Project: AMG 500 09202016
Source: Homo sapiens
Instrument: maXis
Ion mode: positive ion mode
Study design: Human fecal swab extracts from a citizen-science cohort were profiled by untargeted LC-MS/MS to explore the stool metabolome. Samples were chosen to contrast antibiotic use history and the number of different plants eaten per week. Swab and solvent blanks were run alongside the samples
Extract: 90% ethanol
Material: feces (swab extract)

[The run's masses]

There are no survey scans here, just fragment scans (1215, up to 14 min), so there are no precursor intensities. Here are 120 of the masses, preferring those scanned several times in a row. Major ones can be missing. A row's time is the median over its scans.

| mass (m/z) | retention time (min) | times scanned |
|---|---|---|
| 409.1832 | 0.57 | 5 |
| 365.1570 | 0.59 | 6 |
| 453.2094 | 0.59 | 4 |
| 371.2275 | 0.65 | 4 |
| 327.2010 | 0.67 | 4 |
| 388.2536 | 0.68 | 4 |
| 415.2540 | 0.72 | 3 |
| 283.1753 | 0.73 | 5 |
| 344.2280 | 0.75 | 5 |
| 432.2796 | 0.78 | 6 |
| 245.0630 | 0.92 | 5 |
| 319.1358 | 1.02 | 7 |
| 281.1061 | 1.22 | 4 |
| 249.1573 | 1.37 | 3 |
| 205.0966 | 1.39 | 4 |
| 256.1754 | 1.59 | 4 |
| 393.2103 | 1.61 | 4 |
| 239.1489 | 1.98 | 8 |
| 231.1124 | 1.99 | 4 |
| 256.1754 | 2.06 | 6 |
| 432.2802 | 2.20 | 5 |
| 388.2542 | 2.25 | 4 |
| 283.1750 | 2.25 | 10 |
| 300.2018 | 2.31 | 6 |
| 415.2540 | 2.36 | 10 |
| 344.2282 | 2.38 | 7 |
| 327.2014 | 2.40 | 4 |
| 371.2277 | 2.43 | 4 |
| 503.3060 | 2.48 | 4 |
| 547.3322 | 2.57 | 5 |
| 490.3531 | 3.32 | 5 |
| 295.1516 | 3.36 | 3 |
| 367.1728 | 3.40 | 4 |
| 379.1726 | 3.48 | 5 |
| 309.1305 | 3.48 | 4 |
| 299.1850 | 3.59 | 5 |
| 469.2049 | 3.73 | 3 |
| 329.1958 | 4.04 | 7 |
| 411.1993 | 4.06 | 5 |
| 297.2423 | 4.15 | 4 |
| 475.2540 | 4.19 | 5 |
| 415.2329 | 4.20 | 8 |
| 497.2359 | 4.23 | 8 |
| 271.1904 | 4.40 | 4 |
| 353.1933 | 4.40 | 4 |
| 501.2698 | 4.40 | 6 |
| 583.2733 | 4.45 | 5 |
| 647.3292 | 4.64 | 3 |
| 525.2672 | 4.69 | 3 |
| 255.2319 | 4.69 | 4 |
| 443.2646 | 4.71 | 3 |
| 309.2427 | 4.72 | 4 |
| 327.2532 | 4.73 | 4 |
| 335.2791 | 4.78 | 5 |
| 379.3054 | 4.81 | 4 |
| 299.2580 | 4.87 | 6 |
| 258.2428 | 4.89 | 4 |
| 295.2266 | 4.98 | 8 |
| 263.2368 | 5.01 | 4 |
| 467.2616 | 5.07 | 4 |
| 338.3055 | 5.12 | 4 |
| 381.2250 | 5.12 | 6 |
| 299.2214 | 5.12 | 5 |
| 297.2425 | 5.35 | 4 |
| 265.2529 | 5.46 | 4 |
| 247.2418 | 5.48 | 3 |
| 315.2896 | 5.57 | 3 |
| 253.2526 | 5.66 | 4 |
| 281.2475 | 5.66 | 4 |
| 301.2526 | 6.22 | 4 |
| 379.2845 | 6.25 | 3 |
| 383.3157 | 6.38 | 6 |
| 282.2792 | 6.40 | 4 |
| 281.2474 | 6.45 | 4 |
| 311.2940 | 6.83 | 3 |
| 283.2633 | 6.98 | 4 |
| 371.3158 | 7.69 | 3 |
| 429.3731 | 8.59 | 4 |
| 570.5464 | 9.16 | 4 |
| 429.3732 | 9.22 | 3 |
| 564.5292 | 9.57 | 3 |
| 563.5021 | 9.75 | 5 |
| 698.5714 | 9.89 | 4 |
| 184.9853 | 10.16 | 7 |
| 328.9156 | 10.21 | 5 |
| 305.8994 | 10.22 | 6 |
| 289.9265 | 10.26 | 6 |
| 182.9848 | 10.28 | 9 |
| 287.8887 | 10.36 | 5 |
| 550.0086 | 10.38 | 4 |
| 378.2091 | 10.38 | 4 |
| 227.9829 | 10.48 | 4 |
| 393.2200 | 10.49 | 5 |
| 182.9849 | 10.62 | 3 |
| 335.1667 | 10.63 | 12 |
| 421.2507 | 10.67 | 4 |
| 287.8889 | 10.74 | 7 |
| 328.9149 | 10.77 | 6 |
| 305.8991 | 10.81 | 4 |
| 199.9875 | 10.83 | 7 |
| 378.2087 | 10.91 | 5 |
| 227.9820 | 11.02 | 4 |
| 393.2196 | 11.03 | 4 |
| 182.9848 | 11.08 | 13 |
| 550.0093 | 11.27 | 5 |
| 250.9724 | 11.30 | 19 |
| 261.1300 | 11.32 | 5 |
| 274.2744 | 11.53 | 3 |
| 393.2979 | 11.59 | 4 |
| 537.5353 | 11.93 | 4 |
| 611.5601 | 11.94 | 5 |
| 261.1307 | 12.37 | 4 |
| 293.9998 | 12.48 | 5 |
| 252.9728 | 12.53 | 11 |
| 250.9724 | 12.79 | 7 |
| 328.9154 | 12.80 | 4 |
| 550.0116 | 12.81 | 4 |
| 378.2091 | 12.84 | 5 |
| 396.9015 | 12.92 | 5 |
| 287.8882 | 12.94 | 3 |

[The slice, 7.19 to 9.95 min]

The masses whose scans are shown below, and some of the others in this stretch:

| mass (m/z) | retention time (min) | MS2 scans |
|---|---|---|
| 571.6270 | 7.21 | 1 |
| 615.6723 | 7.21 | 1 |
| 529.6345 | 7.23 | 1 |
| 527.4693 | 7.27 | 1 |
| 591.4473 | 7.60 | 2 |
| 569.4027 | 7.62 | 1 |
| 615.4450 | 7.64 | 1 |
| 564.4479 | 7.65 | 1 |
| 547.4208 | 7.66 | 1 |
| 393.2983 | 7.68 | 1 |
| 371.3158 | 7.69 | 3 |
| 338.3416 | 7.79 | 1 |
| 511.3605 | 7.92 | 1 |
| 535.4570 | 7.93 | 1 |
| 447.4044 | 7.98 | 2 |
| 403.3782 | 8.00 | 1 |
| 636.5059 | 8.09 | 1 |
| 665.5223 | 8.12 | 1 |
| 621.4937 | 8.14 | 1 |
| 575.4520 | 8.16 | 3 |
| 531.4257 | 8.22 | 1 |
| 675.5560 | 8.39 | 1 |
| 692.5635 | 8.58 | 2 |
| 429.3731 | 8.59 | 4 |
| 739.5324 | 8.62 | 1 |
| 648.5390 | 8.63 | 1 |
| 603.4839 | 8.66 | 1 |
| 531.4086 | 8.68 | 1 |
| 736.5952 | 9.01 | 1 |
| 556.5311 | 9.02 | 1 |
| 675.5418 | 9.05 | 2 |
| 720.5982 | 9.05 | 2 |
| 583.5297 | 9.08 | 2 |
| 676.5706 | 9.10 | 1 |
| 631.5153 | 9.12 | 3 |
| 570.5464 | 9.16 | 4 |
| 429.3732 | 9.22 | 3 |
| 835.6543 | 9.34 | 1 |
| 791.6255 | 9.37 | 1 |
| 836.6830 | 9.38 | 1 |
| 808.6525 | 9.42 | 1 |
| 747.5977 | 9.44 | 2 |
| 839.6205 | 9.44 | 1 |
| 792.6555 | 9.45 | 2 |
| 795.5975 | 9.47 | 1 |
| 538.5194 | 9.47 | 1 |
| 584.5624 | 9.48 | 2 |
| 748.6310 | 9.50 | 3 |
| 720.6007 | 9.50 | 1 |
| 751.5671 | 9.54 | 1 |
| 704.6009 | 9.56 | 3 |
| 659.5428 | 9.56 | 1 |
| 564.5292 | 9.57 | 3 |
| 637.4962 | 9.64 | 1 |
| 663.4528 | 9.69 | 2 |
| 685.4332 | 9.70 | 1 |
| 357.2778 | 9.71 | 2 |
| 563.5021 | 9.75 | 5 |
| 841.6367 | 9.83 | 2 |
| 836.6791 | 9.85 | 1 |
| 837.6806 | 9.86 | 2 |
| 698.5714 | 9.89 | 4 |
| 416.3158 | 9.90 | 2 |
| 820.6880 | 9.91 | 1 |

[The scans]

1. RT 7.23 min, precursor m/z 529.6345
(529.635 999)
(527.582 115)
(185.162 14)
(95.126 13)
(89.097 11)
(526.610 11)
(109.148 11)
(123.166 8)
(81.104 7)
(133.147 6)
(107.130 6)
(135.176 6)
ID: Likely inorganic or metal-containing ion.

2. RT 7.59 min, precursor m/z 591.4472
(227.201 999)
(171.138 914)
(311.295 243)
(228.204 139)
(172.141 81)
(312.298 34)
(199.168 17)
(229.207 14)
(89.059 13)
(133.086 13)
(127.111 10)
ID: Best ion formula, uncertain: C32H63O9+. Another ion of the same compound would help confirm this.

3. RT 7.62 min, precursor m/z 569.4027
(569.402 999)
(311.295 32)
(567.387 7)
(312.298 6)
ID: Ion formula C30H58NaO8+; adduct and structure open. Another ion of the same compound would help confirm this.

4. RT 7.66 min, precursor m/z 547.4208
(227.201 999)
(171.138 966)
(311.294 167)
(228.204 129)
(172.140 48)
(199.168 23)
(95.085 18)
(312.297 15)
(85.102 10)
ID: Ion formula C30H59O8+; adduct and structure open.

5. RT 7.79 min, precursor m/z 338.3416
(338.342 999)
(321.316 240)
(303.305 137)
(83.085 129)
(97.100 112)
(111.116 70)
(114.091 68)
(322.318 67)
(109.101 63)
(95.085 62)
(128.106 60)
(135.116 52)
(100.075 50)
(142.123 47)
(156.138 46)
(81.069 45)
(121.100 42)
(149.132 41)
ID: A weak lead: FA 22:1 amide, C22H43NO, [M+H]+.
Peak assignments: 338.342 = precursor; 156.138 = C9H18NO+ loss of C13H26; 149.132 = C11H17+; 142.123 = C8H16NO+ loss of C14H28; 135.116 = C10H15+; 128.106 = C7H14NO+; 121.100 = C9H13+; 114.091 = C6H12NO+; 111.116 = C8H15+; 109.101 = C8H13+; 100.075 = C5H10NO+; 97.100 = C7H13+; 95.085 = C7H11+; 83.085 = C6H11+; 81.069 = C6H9+

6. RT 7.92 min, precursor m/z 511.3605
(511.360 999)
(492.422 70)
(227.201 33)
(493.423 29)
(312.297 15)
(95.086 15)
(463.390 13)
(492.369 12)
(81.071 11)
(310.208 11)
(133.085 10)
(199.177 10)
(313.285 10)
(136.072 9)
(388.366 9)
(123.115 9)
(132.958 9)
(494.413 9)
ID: Low-mass fragments fit 133.085 C6H13O3+.

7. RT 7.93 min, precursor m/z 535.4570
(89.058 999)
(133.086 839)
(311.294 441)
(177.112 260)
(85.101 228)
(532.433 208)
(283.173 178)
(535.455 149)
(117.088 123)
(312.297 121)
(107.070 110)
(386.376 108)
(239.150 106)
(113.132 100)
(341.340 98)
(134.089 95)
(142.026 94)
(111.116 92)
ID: Likely formula C30H62O7 ([M+H]+, ion C30H63O7+).
Candidates for C30H62O7 [M+H]+, with the chance of each: CCCCCCCCCCCCCCCCCCOCCOCCOCCOCCOCCOCCO: 39%; CCCCCCCCCCOCCOCCOCCOCCOCCOCCOCCCCCCCC: 6%; CCCCCCCCCCCCCCCCCCC(O)COCCOCCOCCOCCOCCO: 3%; something else: 52%
Peak assignments: 535.455 = precursor; 341.340 = C22H45O2+ loss of C8H18O5; 283.173 = C12H27O7+; 113.132 = C8H17+; 111.116 = C8H15+; 107.070 = C4H11O3+; 85.101 = C6H13+

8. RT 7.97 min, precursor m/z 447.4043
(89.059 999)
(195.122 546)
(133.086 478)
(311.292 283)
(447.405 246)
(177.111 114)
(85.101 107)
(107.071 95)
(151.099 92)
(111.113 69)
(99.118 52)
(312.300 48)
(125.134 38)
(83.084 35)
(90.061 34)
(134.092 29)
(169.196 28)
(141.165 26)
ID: [M+H]+ of C26H54O5; a weak lead is 2-[2-[2-(2-octadecoxyethoxy)ethoxy]ethoxy]ethanol, CCCCCCCCCCCCCCCCCCOCCOCCOCCOCCO or something close to it. Likely class: Organooxygen compounds.
Peak assignments: 447.405 = precursor; 195.122 = C8H19O5+; 85.101 = C6H13+

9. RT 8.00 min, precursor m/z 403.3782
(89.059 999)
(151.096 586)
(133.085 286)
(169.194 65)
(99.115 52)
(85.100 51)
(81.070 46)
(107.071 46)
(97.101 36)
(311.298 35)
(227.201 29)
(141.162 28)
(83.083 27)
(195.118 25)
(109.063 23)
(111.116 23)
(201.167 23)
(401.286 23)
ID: [M+H]+ of C24H50O4; a weak lead is 2-[2-(2-octadecoxyethoxy)ethoxy]ethanol, CCCCCCCCCCCCCCCCCCOCCOCCOCCO or something close to it. Likely class: Organooxygen compounds.
Peak assignments: 169.194 = C12H25+; 151.096 = C6H15O4+; 81.070 = C6H9+

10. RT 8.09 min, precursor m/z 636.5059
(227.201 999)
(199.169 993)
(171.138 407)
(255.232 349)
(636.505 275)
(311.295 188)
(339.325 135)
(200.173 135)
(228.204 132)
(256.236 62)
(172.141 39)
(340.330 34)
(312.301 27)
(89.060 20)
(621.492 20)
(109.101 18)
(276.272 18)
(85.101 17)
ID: Ion formula C34H70NO9+; adduct and structure open.

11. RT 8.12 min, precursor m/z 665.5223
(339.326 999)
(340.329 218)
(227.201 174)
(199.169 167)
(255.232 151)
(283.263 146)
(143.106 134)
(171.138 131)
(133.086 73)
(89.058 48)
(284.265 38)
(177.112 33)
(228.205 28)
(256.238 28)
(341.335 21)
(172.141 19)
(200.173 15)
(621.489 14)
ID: Best ion formula, uncertain: C36H73O10+.

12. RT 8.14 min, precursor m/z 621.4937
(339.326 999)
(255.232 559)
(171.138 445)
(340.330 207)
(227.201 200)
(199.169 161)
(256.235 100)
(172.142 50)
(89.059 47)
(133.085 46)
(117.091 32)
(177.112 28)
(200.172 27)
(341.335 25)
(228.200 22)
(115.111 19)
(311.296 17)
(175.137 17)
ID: Best ion formula, uncertain: C34H69O9+. Another ion of the same compound would help confirm this.

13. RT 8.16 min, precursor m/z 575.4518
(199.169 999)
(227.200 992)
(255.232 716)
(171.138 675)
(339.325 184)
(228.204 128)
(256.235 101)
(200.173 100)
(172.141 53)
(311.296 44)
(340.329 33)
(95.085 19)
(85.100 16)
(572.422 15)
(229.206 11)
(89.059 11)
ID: [M+H]+ of C32H62O8; probably CCCCCCCCCCCC(=O)OCCOCCOCCOCCOCCOC(=O)CCCCCCCCC or a near isomer. Likely class: Glycerolipids.
Peak assignments: 339.325 = C22H43O2+; 227.200 = C14H27O2+; 199.169 = C12H23O2+; 171.138 = C10H19O2+

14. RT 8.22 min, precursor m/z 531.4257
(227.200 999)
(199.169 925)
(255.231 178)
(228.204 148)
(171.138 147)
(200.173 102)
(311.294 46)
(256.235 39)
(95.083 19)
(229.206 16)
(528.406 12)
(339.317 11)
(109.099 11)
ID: Best ion formula, uncertain: C30H59O7+.
Candidates for C30H58O7 [M+H]+, with the chance of each: CCCCCCCCCCCC(=O)OCCOCCOCCOCCOC(=O)CCCCCCCCC: 48%; something else: 52%
Peak assignments: 311.294 = C20H39O2+; 255.231 = C16H31O2+; 227.200 = C14H27O2+; 199.169 = C12H23O2+

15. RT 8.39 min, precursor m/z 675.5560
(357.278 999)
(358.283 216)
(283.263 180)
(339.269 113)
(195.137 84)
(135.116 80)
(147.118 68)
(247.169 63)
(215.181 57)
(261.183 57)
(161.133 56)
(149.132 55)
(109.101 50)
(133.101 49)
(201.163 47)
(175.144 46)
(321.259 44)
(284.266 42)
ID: Likely formula C42H74O6 ([M+H]+, ion C42H75O6+). Likely class: Steroids and steroid derivatives.
Candidates for C42H74O6 [M+H]+, with the chance of each: CCCCCCC(O)CCCCCCCCCCC(=O)OC1CCC2(C)C(CCC3C2CC(O)C2(C)C(C(C)CCC(=O)O)CCC32)C1 (in silico): 8%; CCCCCCC(O)CCCCCCCCCCC(=O)OC1CCC2(C)C(C1)CC(O)C1C2CCC2(C)C(C(C)CCC(=O)O)CCC12 (in silico): 6%; something else: 86%
Peak assignments: 357.278 = C24H37O2+; 247.169 = C16H23O2+; 201.163 = C15H21+; 195.137 = C12H19O2+; 161.133 = C12H17+; 149.132 = C11H17+; 135.116 = C10H15+; 133.101 = C10H13+; 109.101 = C8H13+

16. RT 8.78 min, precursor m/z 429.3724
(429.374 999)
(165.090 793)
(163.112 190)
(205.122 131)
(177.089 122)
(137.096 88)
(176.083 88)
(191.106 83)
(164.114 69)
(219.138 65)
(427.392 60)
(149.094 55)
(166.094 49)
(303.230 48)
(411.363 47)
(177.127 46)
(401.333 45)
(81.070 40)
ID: Candidate ion formulas, none certain: C29H49O2+ 0.92. If C29H49O2+: fragment formulas: 303.230 C20H31O2+, 205.122 C13H17O2+, 191.106 C12H15O2+, 177.127 C12H17O+, 177.089 C11H13O2+, 165.090 C10H13O2+, 137.096 C9H13O+, 81.070 C6H9+.

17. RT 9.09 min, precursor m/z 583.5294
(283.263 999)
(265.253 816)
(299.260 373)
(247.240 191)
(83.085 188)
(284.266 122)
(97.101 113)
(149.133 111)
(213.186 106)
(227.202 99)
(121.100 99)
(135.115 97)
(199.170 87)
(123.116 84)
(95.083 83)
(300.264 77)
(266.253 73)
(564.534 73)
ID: Best ion formula, uncertain: C36H71O5+. Another ion of the same compound would help confirm this.

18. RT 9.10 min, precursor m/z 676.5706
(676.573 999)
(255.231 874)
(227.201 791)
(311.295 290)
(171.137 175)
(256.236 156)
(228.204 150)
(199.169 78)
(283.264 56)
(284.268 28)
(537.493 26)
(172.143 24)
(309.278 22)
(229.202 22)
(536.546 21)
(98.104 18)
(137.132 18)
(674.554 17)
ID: Best ion formula, uncertain: C38H78NO8+. This scan alone may not settle the call.

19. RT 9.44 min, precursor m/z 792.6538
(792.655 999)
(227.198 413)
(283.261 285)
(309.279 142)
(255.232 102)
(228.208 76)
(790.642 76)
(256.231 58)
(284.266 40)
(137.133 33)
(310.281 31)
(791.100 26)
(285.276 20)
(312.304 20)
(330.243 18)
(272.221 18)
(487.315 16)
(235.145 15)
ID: Best ion formula, uncertain: C44H90NO10+.
Candidates for C44H86O10 [M+NH4]+, with the chance of each: CCCCCCCCCCCCCCCCCC(=O)OCCOCCOCCOCCOCCOCCOCCOC(=O)CCCCCCCCCCC: 44%; something else: 56%
Peak assignments: 792.655 = precursor; 283.261 = C18H35O2+; 272.221 = C15H30NO3+; 227.198 = C14H27O2+; 137.133 = C10H17+

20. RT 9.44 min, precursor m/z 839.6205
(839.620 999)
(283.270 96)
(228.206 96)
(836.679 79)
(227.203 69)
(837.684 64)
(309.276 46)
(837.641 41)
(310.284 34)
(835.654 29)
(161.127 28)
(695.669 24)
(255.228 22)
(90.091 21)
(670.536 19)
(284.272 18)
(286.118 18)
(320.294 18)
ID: Low-mass fragments fit 161.127 C7H17N2O2+, 90.091 C4H12NO+.

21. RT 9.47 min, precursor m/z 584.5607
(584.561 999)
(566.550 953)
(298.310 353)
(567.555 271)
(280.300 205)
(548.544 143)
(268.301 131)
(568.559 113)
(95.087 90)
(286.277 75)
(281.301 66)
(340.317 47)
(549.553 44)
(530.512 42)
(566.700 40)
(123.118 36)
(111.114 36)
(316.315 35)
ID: Ion formula C36H74NO4+; adduct and structure open. This scan alone may not settle the call.

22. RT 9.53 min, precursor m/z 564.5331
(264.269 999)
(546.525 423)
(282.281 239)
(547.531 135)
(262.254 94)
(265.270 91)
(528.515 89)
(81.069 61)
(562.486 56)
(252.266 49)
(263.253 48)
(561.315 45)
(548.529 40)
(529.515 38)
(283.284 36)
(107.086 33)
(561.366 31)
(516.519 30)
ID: Best ion formula, uncertain: C36H70NO3+. This scan alone may not settle the call.

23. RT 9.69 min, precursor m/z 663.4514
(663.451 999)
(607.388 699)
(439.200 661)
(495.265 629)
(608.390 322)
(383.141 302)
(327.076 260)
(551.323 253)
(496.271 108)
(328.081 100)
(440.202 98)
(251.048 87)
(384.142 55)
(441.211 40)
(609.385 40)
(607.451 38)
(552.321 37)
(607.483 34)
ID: [M+H]+ of C42H63O4P, probably Tris(2,4-di-tert-butylphenyl)phosphate, CC(C)(C)c1ccc(OP(=O)(Oc2ccc(C(C)(C)C)cc2C(C)(C)C)Oc2ccc(C(C)(C)C)cc2C(C)(C)C)c(C(C)(C)C)c1.
Candidates for C42H63O4P [M+H]+, with the chance of each: Tris(2,4-di-tert-butylphenyl)phosphate, CC(C)(C)c1ccc(OP(=O)(Oc2ccc(C(C)(C)C)cc2C(C)(C)C)Oc2ccc(C(C)(C)C)cc2C(C)(C)C)c(C(C)(C)C)c1: 81%; something else: 19%
Peak assignments: 663.451 = precursor; 607.388 = C38H56O4P+ loss of C4H8; 495.265 = C30H40O4P+ loss of C12H24; 439.200 = C26H32O4P+; 327.076 = C18H16O4P+

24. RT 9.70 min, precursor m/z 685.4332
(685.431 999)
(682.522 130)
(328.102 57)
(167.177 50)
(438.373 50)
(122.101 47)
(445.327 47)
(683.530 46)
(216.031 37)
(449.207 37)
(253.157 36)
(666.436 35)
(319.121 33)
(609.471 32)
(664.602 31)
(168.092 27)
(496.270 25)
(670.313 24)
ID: Appears at about the same time as scan 23, and together they fit one molecule, C42H63O4P, as [M+H]+ there and [M+Na]+ here. That would make the ion C42H63NaO4P+.

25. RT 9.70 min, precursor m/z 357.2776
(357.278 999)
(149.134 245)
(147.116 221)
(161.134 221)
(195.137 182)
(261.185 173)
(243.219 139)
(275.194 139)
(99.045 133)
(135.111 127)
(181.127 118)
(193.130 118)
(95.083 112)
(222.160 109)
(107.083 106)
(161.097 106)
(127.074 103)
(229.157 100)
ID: Best ion formula, uncertain: C24H37O2+. This scan alone may not settle the call.

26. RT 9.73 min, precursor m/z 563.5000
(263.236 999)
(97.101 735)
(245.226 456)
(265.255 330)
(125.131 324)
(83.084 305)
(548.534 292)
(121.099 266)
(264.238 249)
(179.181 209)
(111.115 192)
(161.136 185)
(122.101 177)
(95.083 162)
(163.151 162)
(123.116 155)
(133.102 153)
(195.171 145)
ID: Low-mass fragments fit 123.116 C9H15+, 97.101 C7H13+.

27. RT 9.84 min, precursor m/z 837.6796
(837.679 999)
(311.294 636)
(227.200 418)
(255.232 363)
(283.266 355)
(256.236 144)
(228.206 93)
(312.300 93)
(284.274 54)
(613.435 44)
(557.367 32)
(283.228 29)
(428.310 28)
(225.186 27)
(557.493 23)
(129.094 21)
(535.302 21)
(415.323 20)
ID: Best ion formula, uncertain: C48H94NaO9+. Another ion of the same compound would help confirm this.
Peak assignments: 837.679 = precursor; 311.294 = C20H39O2+; 227.200 = C14H27O2+

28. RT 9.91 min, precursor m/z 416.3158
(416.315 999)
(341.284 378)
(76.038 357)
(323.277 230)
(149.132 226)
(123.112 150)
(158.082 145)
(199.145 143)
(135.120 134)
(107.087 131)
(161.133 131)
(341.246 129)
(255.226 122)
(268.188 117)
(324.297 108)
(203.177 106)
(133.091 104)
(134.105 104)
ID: Ion formula C26H42NO3+; adduct and structure open.

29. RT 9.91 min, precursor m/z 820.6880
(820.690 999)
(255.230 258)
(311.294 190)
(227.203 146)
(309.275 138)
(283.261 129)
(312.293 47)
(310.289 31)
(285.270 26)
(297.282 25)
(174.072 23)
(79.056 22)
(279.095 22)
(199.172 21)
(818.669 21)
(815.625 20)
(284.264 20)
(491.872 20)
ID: No annotation.

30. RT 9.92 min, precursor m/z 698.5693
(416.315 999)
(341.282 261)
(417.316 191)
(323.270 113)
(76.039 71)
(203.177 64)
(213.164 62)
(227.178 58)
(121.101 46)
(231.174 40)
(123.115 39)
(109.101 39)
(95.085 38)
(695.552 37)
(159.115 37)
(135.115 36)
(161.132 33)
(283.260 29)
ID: [M+H]+ of C44H75NO5; a weak lead is CCCCCCCCC=CCCCCCCCC(=O)OC1CCC2(C)C(CCC3C2CCC2(C)C(C(C)CCC(=O)NCC(=O)O)CCC32)C1 or something close to it. Likely class: Steroids and steroid derivatives.
Peak assignments: 416.315 = C26H42NO3+; 341.282 = C24H37O+; 231.174 = C16H23O+; 227.178 = C17H23+; 203.177 = C15H23+; 121.101 = C9H13+; 76.039 = C2H6NO2+

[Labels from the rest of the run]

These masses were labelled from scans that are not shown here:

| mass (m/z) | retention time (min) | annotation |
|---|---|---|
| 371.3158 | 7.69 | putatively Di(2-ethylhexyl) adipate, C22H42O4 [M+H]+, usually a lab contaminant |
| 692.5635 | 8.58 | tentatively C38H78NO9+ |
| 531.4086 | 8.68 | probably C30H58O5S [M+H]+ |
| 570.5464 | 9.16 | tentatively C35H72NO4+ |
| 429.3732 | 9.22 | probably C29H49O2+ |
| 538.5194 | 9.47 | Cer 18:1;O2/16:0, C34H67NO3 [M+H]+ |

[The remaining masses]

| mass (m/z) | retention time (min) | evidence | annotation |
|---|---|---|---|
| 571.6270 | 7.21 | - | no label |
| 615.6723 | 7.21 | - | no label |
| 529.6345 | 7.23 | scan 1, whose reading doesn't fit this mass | no label |
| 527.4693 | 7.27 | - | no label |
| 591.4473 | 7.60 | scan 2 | tentatively C32H63O9+ |
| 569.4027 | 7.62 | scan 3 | probably C30H58NaO8+ |
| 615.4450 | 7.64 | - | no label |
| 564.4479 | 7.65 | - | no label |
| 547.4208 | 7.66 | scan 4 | probably C30H59O8+ |
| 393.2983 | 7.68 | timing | probably [M+Na]+ of the molecule that gives 371.3158 (putatively Di(2-ethylhexyl) adipate), usually a lab contaminant |
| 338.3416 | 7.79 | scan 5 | tentatively FA 22:1 amide, C22H43NO [M+H]+, usually a lab contaminant |
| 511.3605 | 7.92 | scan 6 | no label |
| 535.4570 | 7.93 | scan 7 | probably C30H62O7 [M+H]+ |
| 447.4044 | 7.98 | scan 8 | tentatively 2-[2-[2-(2-octadecoxyethoxy)ethoxy]ethoxy]ethanol or an isomer, C26H54O5 [M+H]+, usually a lab contaminant |
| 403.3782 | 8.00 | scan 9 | tentatively 2-[2-(2-octadecoxyethoxy)ethoxy]ethanol or an isomer, C24H50O4 [M+H]+, usually a lab contaminant |
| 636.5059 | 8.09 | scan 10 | probably C34H70NO9+ |
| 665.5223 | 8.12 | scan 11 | tentatively C36H73O10+ |
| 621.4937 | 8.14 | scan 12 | tentatively C34H69O9+ |
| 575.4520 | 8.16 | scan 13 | likely CCCCCCCCCCCC(=O)OCCOCCOCCOCCOCCOC(=O)CCCCCCCCC or an isomer, C32H62O8 [M+H]+, usually a lab contaminant |
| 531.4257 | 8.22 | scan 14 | tentatively C30H59O7+ |
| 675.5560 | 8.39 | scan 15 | probably C42H74O6 [M+H]+ |
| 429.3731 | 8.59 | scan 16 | no label |
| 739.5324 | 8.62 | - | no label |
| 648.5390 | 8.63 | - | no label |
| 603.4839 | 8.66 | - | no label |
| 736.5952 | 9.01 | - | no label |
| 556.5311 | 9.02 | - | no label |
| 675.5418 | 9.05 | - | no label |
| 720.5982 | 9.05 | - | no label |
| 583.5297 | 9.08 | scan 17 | tentatively C36H71O5+ |
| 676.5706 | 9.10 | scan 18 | tentatively C38H78NO8+ |
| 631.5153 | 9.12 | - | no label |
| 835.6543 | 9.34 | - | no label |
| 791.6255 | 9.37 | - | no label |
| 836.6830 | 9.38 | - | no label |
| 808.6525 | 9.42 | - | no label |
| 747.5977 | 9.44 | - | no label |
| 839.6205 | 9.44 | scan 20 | no label |
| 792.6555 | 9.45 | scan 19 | tentatively C44H90NO10+ |
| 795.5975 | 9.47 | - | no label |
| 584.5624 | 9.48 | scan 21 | probably C36H74NO4+ |
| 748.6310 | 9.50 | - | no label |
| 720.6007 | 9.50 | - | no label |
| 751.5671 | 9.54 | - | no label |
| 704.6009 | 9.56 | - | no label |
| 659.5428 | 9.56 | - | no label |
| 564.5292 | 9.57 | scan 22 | tentatively C36H70NO3+ |
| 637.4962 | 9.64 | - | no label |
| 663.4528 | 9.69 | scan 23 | likely Tris(2,4-di-tert-butylphenyl)phosphate, C42H63O4P [M+H]+, usually a lab contaminant |
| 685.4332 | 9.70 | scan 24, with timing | probably [M+Na]+ of the molecule that gives 663.4528 (likely Tris(2,4-di-tert-butylphenyl)phosphate), usually a lab contaminant |
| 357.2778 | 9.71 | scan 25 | tentatively C24H37O2+ |
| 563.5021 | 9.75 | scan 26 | no label |
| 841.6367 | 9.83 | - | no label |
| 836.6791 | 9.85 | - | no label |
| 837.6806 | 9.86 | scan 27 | tentatively C48H94NaO9+ |
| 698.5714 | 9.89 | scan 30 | tentatively CCCCCCCCC=CCCCCCCCC(=O)OC1CCC2(C)C(CCC3C2CCC2(C)C(C(C)CCC(=O)NCC(=O)O)CCC32)C1 or an isomer, C44H75NO5 [M+H]+ |
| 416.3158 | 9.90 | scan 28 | probably C26H42NO3+ |
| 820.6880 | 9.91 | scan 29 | no label |

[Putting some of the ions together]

- At 7.69 min, 2 masses probably come from one molecule, putatively Di(2-ethylhexyl) adipate (C22H42O4), usually a lab contaminant: 371.3158 [M+H]+ and 393.2983 [M+Na]+.
- At 9.69 min, 2 masses probably come from one molecule, likely Tris(2,4-di-tert-butylphenyl)phosphate (C42H63O4P), usually a lab contaminant: 663.4528 [M+H]+ and 685.4332 [M+Na]+.